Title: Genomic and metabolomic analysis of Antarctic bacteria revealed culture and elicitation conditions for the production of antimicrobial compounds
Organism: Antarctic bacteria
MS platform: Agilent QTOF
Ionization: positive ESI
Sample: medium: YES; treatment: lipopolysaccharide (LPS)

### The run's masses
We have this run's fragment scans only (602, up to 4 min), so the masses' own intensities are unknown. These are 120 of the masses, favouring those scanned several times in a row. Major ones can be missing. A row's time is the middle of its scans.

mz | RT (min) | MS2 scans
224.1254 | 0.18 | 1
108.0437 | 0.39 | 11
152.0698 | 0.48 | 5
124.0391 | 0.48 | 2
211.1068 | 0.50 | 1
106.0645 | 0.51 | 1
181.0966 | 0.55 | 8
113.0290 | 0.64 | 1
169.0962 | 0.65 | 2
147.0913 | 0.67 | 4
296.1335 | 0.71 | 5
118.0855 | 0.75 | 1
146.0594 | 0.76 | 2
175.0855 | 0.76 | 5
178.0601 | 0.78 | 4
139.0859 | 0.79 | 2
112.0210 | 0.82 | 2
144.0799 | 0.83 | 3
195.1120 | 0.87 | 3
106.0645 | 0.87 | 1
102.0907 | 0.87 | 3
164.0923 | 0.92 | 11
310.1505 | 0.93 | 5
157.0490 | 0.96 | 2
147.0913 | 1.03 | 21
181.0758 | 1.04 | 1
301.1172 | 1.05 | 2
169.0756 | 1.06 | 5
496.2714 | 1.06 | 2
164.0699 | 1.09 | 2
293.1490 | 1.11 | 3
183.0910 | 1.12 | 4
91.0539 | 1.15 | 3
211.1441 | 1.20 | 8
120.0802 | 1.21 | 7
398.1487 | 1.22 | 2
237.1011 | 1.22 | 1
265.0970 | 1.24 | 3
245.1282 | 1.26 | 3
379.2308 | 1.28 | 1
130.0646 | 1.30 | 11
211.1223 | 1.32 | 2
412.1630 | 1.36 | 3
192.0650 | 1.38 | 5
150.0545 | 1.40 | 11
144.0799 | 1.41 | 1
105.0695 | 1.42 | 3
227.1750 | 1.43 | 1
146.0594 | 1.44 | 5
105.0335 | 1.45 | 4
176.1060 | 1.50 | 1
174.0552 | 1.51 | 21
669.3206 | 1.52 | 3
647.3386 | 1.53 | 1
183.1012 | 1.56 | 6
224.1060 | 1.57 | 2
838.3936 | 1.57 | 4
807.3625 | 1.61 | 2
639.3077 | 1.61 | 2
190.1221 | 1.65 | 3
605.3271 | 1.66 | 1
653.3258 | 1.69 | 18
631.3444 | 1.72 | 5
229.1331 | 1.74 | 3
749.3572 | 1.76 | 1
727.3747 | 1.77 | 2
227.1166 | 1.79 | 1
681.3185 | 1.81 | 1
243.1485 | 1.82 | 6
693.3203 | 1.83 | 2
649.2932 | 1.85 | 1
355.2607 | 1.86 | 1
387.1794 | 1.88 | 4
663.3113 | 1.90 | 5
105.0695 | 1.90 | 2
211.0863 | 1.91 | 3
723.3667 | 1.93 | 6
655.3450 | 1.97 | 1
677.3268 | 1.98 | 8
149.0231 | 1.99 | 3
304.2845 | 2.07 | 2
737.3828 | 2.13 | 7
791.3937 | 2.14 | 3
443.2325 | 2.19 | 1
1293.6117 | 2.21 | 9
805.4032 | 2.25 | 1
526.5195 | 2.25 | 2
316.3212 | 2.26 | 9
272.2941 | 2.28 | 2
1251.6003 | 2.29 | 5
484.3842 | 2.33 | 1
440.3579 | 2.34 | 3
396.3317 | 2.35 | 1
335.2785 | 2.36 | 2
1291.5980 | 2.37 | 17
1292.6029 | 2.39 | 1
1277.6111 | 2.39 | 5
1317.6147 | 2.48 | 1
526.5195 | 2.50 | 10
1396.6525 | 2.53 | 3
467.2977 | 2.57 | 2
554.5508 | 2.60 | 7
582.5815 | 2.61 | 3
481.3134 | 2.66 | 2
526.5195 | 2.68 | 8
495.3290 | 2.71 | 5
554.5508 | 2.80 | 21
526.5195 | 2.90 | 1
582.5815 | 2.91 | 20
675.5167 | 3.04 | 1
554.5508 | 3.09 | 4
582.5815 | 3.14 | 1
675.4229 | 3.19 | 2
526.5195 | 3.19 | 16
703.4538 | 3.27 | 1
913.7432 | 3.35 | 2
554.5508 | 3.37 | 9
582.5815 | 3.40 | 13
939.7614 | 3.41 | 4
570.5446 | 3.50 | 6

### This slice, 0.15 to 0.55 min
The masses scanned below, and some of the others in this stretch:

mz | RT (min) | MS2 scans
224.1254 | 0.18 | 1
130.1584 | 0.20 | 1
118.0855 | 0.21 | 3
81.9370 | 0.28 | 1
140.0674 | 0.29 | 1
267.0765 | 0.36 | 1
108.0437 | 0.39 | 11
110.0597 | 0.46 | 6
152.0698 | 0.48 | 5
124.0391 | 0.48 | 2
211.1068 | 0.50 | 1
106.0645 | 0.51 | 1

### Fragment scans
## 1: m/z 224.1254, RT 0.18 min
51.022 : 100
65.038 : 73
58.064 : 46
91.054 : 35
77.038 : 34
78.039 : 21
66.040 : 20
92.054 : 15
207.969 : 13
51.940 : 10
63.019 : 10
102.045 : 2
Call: Best ion formula, uncertain: C12H18NO3+. A better scan would help confirm this. Confidence 0.89.
Annotated peaks:
51.022 C4H3+
58.064 C3H8N+
65.038 C5H5+
77.038 C6H5+
91.054 C7H7+

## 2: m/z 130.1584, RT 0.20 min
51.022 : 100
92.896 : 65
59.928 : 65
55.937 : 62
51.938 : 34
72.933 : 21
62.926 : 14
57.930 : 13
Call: Best ion formula, uncertain: C8H20N+. Much of the strong signal is not assigned to this ion.

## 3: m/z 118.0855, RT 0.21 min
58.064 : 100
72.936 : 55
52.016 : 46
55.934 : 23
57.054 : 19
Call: The ion is C5H12NO2+. Confidence 0.94.
Annotated peaks:
52.016 C3H2N+
58.064 C3H8N+ (loss of C2H4O2)

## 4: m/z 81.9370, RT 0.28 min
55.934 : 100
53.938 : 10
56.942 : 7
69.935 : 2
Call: Likely inorganic or metal-containing ion. Confidence 0.80.

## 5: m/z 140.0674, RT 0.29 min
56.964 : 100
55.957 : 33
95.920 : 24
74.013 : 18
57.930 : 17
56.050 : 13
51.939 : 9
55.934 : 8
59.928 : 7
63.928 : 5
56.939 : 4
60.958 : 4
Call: The ion is C5H11NNaO2+. Another ion of the same compound would help confirm this. Much of the strong signal is not assigned to this ion.

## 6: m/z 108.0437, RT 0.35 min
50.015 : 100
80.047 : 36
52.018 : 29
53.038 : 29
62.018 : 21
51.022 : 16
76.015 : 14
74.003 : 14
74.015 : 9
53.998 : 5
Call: C6H6NO+; most likely C6H5NO as [M+H]+. No structure assigned. Confidence 0.96.
Annotated peaks:
51.022 C4H3+ (loss of C2H3NO)
53.038 C4H5+ (loss of C2HNO)
53.998 C2NO+ (loss of C4H6)
Chance of each structure for C6H5NO [M+H]+:
Pyridine-3-carbaldehyde, O=Cc1cccnc1 (0.19)
Nitrosobenzene, O=Nc1ccccc1 (0.06)
not listed (0.75)

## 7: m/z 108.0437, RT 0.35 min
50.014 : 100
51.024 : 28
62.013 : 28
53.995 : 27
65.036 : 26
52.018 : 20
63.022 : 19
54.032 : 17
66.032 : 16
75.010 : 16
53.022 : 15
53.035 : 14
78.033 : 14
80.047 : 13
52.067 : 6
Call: C6H6NO+; most likely C6H5NO as [M+H]+. No structure assigned. Confidence 0.88.
Annotated peaks:
51.024 C4H3+ (loss of C2H3NO)
63.022 C5H3+ (loss of CH3NO)
66.032 C4H4N+ (loss of C2H2O)
78.033 C5H4N+ (loss of CH2O)

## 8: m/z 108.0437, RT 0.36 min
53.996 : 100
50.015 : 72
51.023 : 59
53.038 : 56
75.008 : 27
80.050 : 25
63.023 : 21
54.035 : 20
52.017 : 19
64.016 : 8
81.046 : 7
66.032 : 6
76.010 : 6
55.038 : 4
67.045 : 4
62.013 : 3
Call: The ion is C6H6NO+. Confidence 0.94.
Annotated peaks:
51.023 C4H3+ (loss of C2H3NO)
53.038 C4H5+ (loss of C2HNO)
53.996 C2NO+ (loss of C4H6)
54.035 C3H4N+ (loss of C3H2O)
63.023 C5H3+ (loss of CH3NO)
66.032 C4H4N+ (loss of C2H2O)
80.050 C5H6N+ (loss of CO)

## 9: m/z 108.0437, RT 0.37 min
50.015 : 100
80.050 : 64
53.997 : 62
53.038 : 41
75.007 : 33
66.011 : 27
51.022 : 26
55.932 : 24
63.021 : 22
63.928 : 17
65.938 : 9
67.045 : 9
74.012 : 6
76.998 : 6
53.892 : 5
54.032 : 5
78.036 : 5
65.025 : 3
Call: C6H6NO+; most likely C6H5NO as [M+H]+. No structure assigned. Confidence 0.88.
Annotated peaks:
51.022 C4H3+ (loss of C2H3NO)
53.038 C4H5+ (loss of C2HNO)
53.997 C2NO+ (loss of C4H6)
80.050 C5H6N+ (loss of CO)

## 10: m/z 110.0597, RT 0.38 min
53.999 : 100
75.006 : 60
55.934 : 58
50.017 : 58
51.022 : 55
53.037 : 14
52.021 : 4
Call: C6H8NO+; most likely C6H7NO as [M+H]+. No structure assigned. Confidence 0.95.
Annotated peaks:
51.022 C4H3+ (loss of C2H5NO)
53.037 C4H5+ (loss of C2H3NO)
53.999 C2NO+ (loss of C4H8)

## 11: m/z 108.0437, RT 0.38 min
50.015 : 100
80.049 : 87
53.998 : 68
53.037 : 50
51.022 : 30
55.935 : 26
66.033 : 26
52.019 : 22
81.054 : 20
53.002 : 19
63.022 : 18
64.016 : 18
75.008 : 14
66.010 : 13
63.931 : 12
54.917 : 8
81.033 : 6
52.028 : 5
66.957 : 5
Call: The ion is C6H6NO+. Confidence 0.94.
Annotated peaks:
51.022 C4H3+ (loss of C2H3NO)
53.002 C3HO+ (loss of C3H5N)
53.037 C4H5+ (loss of C2HNO)
53.998 C2NO+ (loss of C4H6)
63.022 C5H3+ (loss of CH3NO)
66.033 C4H4N+ (loss of C2H2O)
80.049 C5H6N+ (loss of CO)
81.033 C5H5O+ (loss of HCN)

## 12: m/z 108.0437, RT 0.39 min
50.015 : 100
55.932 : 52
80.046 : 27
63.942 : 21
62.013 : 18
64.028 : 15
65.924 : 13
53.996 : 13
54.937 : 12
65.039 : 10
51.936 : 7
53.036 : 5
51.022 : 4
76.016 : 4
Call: The ion is C6H6NO+. A better scan would help confirm this.

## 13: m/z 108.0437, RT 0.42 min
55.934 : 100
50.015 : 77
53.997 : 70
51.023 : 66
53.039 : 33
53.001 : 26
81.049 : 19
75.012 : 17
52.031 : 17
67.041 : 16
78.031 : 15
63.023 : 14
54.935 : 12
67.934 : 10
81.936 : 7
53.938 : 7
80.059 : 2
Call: C6H6NO+; most likely C6H5NO as [M+H]+. No structure assigned. Confidence 0.88.
Annotated peaks:
51.023 C4H3+ (loss of C2H3NO)
53.001 C3HO+ (loss of C3H5N)
53.039 C4H5+ (loss of C2HNO)
53.997 C2NO+ (loss of C4H6)
63.023 C5H3+ (loss of CH3NO)

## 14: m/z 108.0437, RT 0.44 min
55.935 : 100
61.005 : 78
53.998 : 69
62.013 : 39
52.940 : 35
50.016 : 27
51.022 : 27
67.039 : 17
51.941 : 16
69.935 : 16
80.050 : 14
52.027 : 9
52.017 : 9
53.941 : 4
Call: The ion is C6H6NO+. A better scan would help confirm this. Much of the strong signal is not assigned to this ion.

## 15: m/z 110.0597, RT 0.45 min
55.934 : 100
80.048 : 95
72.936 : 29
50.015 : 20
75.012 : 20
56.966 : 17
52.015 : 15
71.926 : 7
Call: C6H8NO+; most likely C6H7NO as [M+H]+. No structure assigned. Much of the strong signal is not assigned to this ion.

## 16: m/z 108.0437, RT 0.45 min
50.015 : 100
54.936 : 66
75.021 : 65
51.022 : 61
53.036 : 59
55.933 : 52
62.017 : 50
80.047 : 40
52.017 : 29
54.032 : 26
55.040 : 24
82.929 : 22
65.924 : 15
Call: Best ion formula, uncertain: C6H6NO+. Much of the strong signal is not assigned to this ion.

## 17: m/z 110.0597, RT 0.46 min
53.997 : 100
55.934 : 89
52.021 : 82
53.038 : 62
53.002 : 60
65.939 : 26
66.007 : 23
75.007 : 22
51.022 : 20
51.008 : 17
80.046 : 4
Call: C6H8NO+; most likely C6H7NO as [M+H]+. No structure assigned. Much of the strong signal is not assigned to this ion.

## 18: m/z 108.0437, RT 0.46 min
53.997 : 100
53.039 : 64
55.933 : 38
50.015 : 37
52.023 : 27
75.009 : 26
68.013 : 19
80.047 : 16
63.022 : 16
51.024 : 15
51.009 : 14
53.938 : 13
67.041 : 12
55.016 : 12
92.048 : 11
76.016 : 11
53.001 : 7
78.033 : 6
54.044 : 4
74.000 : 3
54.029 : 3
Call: C6H6NO+; most likely C6H5NO as [M+H]+. No structure assigned. Confidence 0.87.
Annotated peaks:
51.024 C4H3+ (loss of C2H3NO)
53.001 C3HO+ (loss of C3H5N)
53.039 C4H5+ (loss of C2HNO)
53.997 C2NO+ (loss of C4H6)
63.022 C5H3+ (loss of CH3NO)
68.013 C3H2NO+ (loss of C3H4)
78.033 C5H4N+ (loss of CH2O)

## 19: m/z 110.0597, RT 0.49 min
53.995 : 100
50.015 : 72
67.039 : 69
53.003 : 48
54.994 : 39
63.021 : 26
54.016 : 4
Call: Best ion formula, uncertain: C6H8NO+. Much of the strong signal is not assigned to this ion.

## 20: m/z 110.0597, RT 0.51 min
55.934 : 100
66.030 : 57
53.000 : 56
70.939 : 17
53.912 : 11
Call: Best ion formula, uncertain: C6H8NO+. Much of the strong signal is not assigned to this ion.

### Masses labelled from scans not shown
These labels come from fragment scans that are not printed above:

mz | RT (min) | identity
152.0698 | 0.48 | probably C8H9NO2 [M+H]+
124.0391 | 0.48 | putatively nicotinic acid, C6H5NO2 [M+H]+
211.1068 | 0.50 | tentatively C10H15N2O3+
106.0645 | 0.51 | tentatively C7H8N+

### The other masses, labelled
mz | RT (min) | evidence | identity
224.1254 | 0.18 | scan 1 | tentatively C12H18NO3+
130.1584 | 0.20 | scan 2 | tentatively C8H20N+ (the spectrum may be mixed)
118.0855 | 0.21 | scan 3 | C5H12NO2+
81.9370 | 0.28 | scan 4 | probably an inorganic or metal-containing ion
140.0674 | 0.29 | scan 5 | probably C5H11NNaO2+ (the spectrum may be mixed)
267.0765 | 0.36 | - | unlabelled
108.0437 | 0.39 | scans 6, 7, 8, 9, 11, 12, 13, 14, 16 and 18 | probably C6H5NO [M+H]+
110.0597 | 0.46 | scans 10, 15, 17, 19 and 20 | probably C6H7NO [M+H]+